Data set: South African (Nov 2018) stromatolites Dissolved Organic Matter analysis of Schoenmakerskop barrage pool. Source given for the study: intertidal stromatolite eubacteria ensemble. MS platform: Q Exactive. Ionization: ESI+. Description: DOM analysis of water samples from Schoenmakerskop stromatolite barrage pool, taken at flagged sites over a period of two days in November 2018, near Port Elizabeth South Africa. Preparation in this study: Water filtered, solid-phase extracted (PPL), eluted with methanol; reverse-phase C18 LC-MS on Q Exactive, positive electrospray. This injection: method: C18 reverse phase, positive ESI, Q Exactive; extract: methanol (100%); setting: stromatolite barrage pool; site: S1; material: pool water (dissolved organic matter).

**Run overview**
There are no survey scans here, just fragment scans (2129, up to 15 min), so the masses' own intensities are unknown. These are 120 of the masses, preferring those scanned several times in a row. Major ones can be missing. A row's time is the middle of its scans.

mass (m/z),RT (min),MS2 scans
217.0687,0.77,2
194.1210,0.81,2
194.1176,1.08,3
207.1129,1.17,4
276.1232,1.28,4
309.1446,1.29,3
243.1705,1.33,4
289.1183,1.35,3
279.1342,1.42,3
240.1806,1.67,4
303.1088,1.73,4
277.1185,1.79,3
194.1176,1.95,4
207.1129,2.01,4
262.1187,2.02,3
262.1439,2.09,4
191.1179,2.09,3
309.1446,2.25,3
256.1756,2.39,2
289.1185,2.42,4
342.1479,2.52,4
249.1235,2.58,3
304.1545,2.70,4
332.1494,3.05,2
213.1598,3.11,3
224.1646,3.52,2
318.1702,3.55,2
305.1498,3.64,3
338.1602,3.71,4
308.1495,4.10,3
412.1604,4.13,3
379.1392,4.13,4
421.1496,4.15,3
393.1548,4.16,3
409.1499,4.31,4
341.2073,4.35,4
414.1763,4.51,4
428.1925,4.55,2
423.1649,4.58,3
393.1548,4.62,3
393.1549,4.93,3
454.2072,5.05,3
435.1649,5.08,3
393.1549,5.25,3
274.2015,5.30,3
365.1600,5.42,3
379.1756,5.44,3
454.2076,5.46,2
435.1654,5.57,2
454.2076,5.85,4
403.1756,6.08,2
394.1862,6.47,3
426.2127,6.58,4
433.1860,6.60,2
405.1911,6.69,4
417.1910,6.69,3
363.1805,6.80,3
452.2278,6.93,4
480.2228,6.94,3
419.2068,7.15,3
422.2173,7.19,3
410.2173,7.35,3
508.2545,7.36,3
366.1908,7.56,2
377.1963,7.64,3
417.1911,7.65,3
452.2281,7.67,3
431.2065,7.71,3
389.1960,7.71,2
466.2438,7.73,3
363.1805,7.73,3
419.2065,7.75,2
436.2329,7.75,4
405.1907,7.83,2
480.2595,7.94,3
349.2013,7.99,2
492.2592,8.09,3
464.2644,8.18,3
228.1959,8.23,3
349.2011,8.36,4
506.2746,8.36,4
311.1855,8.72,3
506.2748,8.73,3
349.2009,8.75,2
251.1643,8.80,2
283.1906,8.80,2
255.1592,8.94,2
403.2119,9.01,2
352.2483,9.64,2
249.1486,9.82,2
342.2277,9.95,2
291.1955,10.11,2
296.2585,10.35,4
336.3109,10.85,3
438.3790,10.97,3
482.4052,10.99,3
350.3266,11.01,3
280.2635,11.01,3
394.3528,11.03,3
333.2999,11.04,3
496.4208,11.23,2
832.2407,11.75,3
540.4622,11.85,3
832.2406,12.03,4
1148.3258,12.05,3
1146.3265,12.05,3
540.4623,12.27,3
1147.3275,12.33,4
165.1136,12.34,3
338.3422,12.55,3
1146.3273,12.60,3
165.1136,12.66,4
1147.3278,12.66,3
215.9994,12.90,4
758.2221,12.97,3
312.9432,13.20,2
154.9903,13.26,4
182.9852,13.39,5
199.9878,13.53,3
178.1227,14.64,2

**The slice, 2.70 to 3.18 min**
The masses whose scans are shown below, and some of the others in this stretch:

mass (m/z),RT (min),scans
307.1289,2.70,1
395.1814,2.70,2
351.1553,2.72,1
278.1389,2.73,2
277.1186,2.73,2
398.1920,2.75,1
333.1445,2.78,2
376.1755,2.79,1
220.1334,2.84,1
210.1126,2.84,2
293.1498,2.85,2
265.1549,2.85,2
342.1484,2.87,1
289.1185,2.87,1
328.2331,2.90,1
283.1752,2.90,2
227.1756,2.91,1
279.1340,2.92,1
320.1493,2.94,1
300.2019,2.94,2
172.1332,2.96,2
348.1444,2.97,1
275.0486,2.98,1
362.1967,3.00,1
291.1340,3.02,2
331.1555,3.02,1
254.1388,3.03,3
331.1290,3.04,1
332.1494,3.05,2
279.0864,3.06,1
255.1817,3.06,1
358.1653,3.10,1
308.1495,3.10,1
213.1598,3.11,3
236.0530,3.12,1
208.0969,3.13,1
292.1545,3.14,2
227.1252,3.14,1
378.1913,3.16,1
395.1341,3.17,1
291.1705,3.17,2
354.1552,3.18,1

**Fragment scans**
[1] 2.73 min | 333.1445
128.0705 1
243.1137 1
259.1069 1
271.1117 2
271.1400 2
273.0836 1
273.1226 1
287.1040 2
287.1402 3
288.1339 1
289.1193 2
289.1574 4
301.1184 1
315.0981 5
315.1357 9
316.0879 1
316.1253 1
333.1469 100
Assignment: Losses from the precursor: CH4O to 301.1184, C2H4O2 to 273.1226. Fragments with one fitting formula: 128.0705 C6H10NO2+.

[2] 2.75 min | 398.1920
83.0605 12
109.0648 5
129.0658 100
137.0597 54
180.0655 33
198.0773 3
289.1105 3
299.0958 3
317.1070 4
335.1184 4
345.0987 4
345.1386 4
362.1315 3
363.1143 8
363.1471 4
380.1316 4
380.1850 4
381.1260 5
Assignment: Candidate ion formulas, none certain: C18H28N3O7+, score 0.77. If right, neutral C18H27N3O7, [M+H]+. Assuming C18H28N3O7+: fragments: 180.0655 C9H10NO3+, 137.0597 C8H9O2+, 129.0658 C5H9N2O2+, 109.0648 C7H9O+, 83.0605 C4H7N2+.

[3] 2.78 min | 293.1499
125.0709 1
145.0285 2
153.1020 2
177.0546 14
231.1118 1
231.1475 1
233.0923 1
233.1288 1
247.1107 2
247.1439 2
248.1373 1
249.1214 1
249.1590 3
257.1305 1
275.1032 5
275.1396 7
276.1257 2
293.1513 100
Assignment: Best ion formula, uncertain: C15H21N2O4+. Confidence 0.82.
Peaks:
m/z 125.0709 C6H9N2O+
m/z 145.0285 C9H5O2+
m/z 153.1020 C8H13N2O+
m/z 177.0546 C10H9O3+
m/z 231.1118 C13H15N2O2+ (loss of C2H6O2)
m/z 233.0923 C12H13N2O3+ (loss of C3H8O)
m/z 233.1288 C13H17N2O2+ (loss of C2H4O2)
m/z 247.1439 C14H19N2O2+ (loss of CH2O2)
m/z 249.1590 C14H21N2O2+ (loss of CO2)
m/z 275.1396 C15H19N2O3+ (loss of H2O)
m/z 293.1513 precursor

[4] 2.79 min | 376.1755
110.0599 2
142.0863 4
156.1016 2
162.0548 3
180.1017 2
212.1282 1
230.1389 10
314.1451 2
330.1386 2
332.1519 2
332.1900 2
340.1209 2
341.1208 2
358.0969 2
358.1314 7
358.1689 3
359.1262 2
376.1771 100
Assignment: Best ion formula, uncertain: C20H26NO6+.

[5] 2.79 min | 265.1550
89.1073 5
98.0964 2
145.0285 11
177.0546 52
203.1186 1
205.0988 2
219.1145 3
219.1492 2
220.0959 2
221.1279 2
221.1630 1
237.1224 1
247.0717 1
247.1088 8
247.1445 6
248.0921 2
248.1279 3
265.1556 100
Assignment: Likely Feruloylputrescine, COc1cc(C=CC(=O)NCCCCN)ccc1O (C14H20N2O3, [M+H]+). Confidence 0.73. Class: Cinnamic acids and derivatives.
Possible structures for C14H20N2O3 [M+H]+ (probability):
Feruloylputrescine, COc1cc(C=CC(=O)NCCCCN)ccc1O (0.73)
COc1ccc(C=CC(=O)NCCCCN)cc1O (0.03)
not listed (0.24)
Peaks:
m/z 89.1073 C4H13N2+ from *NCCCCN
m/z 98.0964 C6H12N+
m/z 145.0285 C9H5O2+
m/z 177.0546 C10H9O3+ feruloyl acylium
m/z 247.1445 C14H19N2O2+ (loss of H2O)
m/z 248.1279 C14H18NO3+ (loss of NH3)
m/z 265.1556 precursor

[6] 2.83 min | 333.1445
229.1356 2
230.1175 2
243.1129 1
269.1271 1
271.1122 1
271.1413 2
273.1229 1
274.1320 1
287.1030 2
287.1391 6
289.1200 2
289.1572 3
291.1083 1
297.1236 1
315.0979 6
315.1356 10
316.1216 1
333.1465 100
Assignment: Losses from the precursor: CH2O2 to 287.1391, C2H6O to 287.1030, C2H4O2 to 273.1229, CH2O2 + H2O to 269.1271.

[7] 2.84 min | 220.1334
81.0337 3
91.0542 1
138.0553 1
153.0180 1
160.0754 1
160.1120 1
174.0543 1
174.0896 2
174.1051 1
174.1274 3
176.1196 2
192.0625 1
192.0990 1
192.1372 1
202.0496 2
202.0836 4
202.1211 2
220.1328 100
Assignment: Ion formula C13H18NO2+; adduct and structure open. Confidence 0.97.
Possible structures for C13H17NO2 [M+H]+ (probability):
alminoprofen, C=C(C)CNc1ccc(C(C)C(=O)O)cc1 (0.07)
Dihydrosecurinine, O=C1CC2=CCC3CC2(O1)C1CCCCN31 (0.05)
not listed (0.88)
Peaks:
m/z 81.0337 C5H5O+
m/z 91.0542 C7H7+
m/z 138.0553 C7H8NO2+ (loss of C6H10)
m/z 160.0754 C10H10NO+ (loss of C3H8O)
m/z 160.1120 C11H14N+ (loss of C2H4O2)
m/z 174.1274 C12H16N+ (loss of CH2O2)
m/z 176.1196 C12H16O+•
m/z 192.1372 C12H18NO+ (loss of CO)
m/z 220.1328 precursor

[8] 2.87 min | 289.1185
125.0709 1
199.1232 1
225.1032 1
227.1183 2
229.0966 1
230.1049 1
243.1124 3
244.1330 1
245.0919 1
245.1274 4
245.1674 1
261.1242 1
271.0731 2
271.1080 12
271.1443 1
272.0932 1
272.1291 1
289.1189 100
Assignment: Likely formula C15H16N2O4 ([M+H]+, ion C15H17N2O4+). Confidence 0.76.
Possible structures for C15H16N2O4 [M+H]+ (probability):
Apaziquone, Cn1c(C=CCO)c(CO)c2c1C(=O)C=C(N1CC1)C2=O (0.27)
CC1=NC(=Cc2[nH]c(C)c(C(=O)O)c2C)C(C)=C1C(=O)O (0.04)
not listed (0.69)
Peaks:
m/z 125.0709 C6H9N2O+
m/z 199.1232 C13H15N2+ (loss of C2H2O4)
m/z 227.1183 C14H15N2O+ (loss of CH2O3)
m/z 229.0966 C13H13N2O2+ (loss of C2H4O2)
m/z 243.1124 C14H15N2O2+ (loss of CH2O2)
m/z 245.0919 C13H13N2O3+ (loss of C2H4O)
m/z 245.1274 C14H17N2O2+ (loss of CO2)
m/z 261.1242 C14H17N2O3+ (loss of CO)
m/z 271.1080 C15H15N2O3+ (loss of H2O)
m/z 289.1189 precursor

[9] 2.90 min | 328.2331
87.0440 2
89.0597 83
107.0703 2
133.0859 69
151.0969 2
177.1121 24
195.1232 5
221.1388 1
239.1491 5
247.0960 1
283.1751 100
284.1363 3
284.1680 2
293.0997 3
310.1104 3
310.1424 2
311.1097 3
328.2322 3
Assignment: Tentatively CCOCCOCCOCCOCCOCCOCCO (C14H30O7, [M+NH4]+). Confidence 0.62. Class: Organooxygen compounds.
Possible structures for C14H30O7 [M+NH4]+ (probability):
CCOCCOCCOCCOCCOCCOCCO (0.62)
not listed (0.38)
Peaks:
m/z 89.0597 C4H9O2+
m/z 133.0859 C6H13O3+
m/z 177.1121 C8H17O4+
m/z 195.1232 C8H19O5+
m/z 239.1491 C10H23O6+ (loss of C4H11NO)
m/z 283.1751 C12H27O7+ (loss of C2H7N)
m/z 328.2322 precursor

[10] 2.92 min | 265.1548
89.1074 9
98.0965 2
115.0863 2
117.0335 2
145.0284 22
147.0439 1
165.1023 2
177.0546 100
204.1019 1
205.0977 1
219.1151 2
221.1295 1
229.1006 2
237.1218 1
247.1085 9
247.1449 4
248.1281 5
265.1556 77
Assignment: Likely Feruloylputrescine, COc1cc(C=CC(=O)NCCCCN)ccc1O (C14H20N2O3, [M+H]+). Confidence 0.74. Class: Cinnamic acids and derivatives.
Possible structures for C14H20N2O3 [M+H]+ (probability):
Feruloylputrescine, COc1cc(C=CC(=O)NCCCCN)ccc1O (0.74)
COc1ccc(C=CC(=O)NCCCCN)cc1O (0.03)
not listed (0.23)
Peaks:
m/z 89.1074 C4H13N2+ from *NCCCCN
m/z 145.0284 C9H5O2+
m/z 177.0546 C10H9O3+ feruloyl acylium
m/z 248.1281 C14H18NO3+ (loss of NH3)
m/z 265.1556 precursor

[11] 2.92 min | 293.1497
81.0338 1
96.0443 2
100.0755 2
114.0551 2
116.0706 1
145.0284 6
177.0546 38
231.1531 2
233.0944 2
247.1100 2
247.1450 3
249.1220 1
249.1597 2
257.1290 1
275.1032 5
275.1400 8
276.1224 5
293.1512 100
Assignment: Best ion formula, uncertain: C15H21N2O4+. Confidence 0.82.
Peaks:
m/z 100.0755 C5H10NO+
m/z 114.0551 C5H8NO2+
m/z 145.0284 C9H5O2+
m/z 177.0546 C10H9O3+
m/z 247.1450 C14H19N2O2+ (loss of CH2O2)
m/z 249.1597 C14H21N2O2+ (loss of CO2)
m/z 276.1224 C15H18NO4+ (loss of NH3)
m/z 293.1512 precursor

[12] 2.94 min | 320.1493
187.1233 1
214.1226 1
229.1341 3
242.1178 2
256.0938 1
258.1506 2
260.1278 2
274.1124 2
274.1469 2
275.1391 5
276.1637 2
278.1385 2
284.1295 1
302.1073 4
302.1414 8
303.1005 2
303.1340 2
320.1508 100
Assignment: Best ion formula, uncertain: C17H22NO5+. This scan alone may not settle the call.

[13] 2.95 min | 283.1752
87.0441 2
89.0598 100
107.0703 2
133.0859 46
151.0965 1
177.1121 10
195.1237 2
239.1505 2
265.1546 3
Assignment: Hexaethylene glycol, C12H26O7, [M+H]+, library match (level 2). SMILES OCCOCCOCCOCCOCCOCCO. (Organooxygen compounds).
Peaks:
m/z 87.0441 C4H7O2+
m/z 89.0598 C4H9O2+ from *CCOCCO
m/z 133.0859 C6H13O3+ from *CCOCCOCCO
m/z 151.0965 C6H15O4+ from *OCCOCCOCCO
m/z 177.1121 C8H17O4+ from *CCOCCOCCOCCO

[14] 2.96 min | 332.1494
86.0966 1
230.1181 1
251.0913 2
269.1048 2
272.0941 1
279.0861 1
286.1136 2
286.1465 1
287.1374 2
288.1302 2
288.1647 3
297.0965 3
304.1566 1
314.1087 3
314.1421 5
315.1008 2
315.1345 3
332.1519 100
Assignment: Fragments with one fitting formula: 86.0966 C5H12N+. Possible markers: 86.0966 (leucine or isoleucine immonium).

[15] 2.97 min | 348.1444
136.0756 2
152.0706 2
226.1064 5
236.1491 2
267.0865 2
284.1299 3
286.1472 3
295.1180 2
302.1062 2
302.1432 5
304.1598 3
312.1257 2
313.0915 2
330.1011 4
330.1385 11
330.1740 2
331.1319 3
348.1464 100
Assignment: Fragments with one fitting formula: 152.0706 C8H10NO2+, 136.0756 C8H10NO+. Possible markers: 136.0756 (tyrosine immonium).

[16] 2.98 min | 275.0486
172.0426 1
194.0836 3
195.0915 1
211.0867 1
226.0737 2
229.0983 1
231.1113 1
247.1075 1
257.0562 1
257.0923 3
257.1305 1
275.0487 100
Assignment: Likely Ensulizole, O=S(=O)(O)c1ccc2nc(-c3ccccc3)[nH]c2c1 (C13H10N2O3S, [M+H]+).

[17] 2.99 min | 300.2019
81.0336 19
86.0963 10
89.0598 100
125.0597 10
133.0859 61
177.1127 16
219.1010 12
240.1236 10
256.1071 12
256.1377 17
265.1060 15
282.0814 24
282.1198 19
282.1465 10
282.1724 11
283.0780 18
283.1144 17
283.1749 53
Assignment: Comes out with scan 13, and together they fit one molecule, C12H26O7, as [M+H]+ there and [M+NH4]+ here. Tentatively Hexaethylene glycol, OCCOCCOCCOCCOCCOCCO (C12H26O7, [M+NH4]+). Confidence 0.57.
Possible structures for C12H26O7 [M+NH4]+ (probability):
Hexaethylene glycol, OCCOCCOCCOCCOCCOCCO (0.57)
not listed (0.43)
Peaks:
m/z 81.0336 C5H5O+
m/z 89.0598 C4H9O2+
m/z 125.0597 C7H9O2+
m/z 133.0859 C6H13O3+
m/z 283.1749 C12H27O7+ (loss of NH3)

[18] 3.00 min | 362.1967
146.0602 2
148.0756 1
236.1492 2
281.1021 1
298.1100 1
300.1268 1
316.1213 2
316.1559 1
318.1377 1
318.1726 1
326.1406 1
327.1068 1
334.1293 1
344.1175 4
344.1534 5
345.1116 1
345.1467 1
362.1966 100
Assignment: Unassigned.

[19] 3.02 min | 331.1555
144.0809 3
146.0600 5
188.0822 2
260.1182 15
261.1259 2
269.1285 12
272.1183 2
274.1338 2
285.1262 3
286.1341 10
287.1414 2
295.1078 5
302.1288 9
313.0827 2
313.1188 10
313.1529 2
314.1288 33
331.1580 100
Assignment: Losses from the precursor: NH3 to 314.1288, CH3NO to 286.1341. Fragments with one fitting formula: 144.0809 C10H10N+.

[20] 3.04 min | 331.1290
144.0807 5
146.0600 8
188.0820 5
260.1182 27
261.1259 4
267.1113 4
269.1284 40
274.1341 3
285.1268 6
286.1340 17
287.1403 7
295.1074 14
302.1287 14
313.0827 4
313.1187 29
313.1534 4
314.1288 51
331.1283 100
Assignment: Best ion formula, uncertain: C17H19N2O5+. This scan alone may not settle the call.

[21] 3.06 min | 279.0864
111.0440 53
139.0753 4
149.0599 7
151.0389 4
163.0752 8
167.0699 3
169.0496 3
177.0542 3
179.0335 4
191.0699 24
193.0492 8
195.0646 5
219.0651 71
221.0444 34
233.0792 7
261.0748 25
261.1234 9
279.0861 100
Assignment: Ion formula C14H15O6+; adduct and structure open. Confidence 1.00.
Peaks:
m/z 111.0440 C6H7O2+
m/z 139.0753 C8H11O2+
m/z 149.0599 C9H9O2+
m/z 151.0389 C8H7O3+
m/z 163.0752 C10H11O2+
m/z 167.0699 C9H11O3+
m/z 169.0496 C8H9O4+
m/z 177.0542 C10H9O3+
m/z 179.0335 C9H7O4+
m/z 191.0699 C11H11O3+ (loss of C3H4O3)
m/z 193.0492 C10H9O4+ (loss of C4H6O2)
m/z 195.0646 C10H11O4+ (loss of C4H4O2)
m/z 219.0651 C12H11O4+ (loss of C2H4O2)
m/z 221.0444 C11H9O5+ (loss of C3H6O)
m/z 261.0748 C14H13O5+ (loss of H2O)
m/z 279.0861 precursor

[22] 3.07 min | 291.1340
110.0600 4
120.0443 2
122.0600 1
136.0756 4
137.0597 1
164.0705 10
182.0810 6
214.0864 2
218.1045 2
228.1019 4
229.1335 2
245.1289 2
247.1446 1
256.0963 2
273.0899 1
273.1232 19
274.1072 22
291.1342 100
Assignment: Ion formula C15H19N2O4+; adduct and structure open. Confidence 0.99.
Peaks:
m/z 110.0600 C6H8NO+
m/z 120.0443 C7H6NO+
m/z 122.0600 C7H8NO+
m/z 136.0756 C8H10NO+
m/z 137.0597 C8H9O2+
m/z 164.0705 C9H10NO2+
m/z 182.0810 C9H12NO3+
m/z 214.0864 C13H12NO2+ (loss of C2H7NO2)
m/z 228.1019 C14H14NO2+ (loss of CH5NO2)
m/z 229.1335 C14H17N2O+ (loss of CH2O3)
m/z 245.1289 C14H17N2O2+ (loss of CH2O2)
m/z 247.1446 C14H19N2O2+ (loss of CO2)
m/z 256.0963 C15H14NO3+ (loss of H2O + NH3)
m/z 273.1232 C15H17N2O3+ (loss of H2O)
m/z 274.1072 C15H16NO4+ (loss of NH3)
m/z 291.1342 precursor

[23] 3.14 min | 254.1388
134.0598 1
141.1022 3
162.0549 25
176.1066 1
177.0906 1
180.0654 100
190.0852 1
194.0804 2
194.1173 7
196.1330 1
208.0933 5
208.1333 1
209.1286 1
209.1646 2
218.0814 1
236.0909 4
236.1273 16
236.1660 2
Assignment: Likely formula C13H19NO4 ([M+H]+, ion C13H20NO4+). Confidence 0.92.
Possible structures for C13H19NO4 [M+H]+ (probability):
Hantzsch ester, CCOC(=O)C1=C(C)NC(C)=C(C(=O)OCC)C1 (0.16)
not listed (0.84)
Peaks:
m/z 180.0654 C9H10NO3+ (loss of C4H10O)
m/z 194.1173 C11H16NO2+ (loss of C2H4O2)
m/z 236.1273 C13H18NO3+ (loss of H2O)

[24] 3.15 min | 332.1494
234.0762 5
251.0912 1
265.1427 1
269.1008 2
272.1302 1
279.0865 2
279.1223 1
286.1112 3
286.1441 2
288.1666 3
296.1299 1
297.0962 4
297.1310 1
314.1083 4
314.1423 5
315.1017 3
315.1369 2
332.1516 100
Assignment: Losses from the precursor: CH2O2 to 286.1441.

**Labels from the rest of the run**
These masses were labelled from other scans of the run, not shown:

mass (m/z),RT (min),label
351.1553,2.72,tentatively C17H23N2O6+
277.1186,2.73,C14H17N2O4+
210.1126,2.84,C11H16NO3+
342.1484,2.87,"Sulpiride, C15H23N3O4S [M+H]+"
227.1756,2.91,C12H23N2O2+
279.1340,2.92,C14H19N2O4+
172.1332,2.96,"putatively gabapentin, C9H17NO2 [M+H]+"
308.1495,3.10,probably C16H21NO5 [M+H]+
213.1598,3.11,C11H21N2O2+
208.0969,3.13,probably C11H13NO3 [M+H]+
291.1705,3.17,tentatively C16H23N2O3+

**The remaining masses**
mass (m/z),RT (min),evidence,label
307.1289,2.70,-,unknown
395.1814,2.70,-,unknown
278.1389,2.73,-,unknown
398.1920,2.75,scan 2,unknown
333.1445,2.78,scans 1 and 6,unknown
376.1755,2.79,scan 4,tentatively C20H26NO6+
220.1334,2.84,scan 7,C13H18NO2+
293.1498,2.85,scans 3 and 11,tentatively C15H21N2O4+
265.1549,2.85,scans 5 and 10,"likely Feruloylputrescine, C14H20N2O3 [M+H]+"
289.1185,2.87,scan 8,probably C15H16N2O4 [M+H]+
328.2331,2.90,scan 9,"tentatively CCOCCOCCOCCOCCOCCOCCO, C14H30O7 [M+NH4]+, usually a lab contaminant"
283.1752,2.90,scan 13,"putatively Hexaethylene glycol, C12H26O7 [M+H]+, usually a lab contaminant"
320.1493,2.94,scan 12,tentatively C17H22NO5+
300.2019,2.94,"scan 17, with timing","probably [M+NH4]+ of the molecule that gives 283.1752 (putatively Hexaethylene glycol), usually a lab contaminant"
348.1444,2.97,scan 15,unknown
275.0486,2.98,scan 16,"likely Ensulizole, C13H10N2O3S [M+H]+, usually a lab contaminant"
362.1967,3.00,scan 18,unknown
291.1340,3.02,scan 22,C15H19N2O4+
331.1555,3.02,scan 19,unknown
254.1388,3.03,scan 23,probably C13H19NO4 [M+H]+
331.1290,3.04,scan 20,tentatively C17H19N2O5+
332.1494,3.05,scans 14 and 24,unknown
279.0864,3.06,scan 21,C14H15O6+
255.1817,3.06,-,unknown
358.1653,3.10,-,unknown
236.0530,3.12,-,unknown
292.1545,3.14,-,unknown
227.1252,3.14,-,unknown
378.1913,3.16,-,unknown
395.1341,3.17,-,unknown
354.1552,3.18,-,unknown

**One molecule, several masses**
- At 2.90 min, 2 masses probably come from one molecule, putatively Hexaethylene glycol (C12H26O7), usually a lab contaminant: 283.1752 [M+H]+ and 300.2019 [M+NH4]+.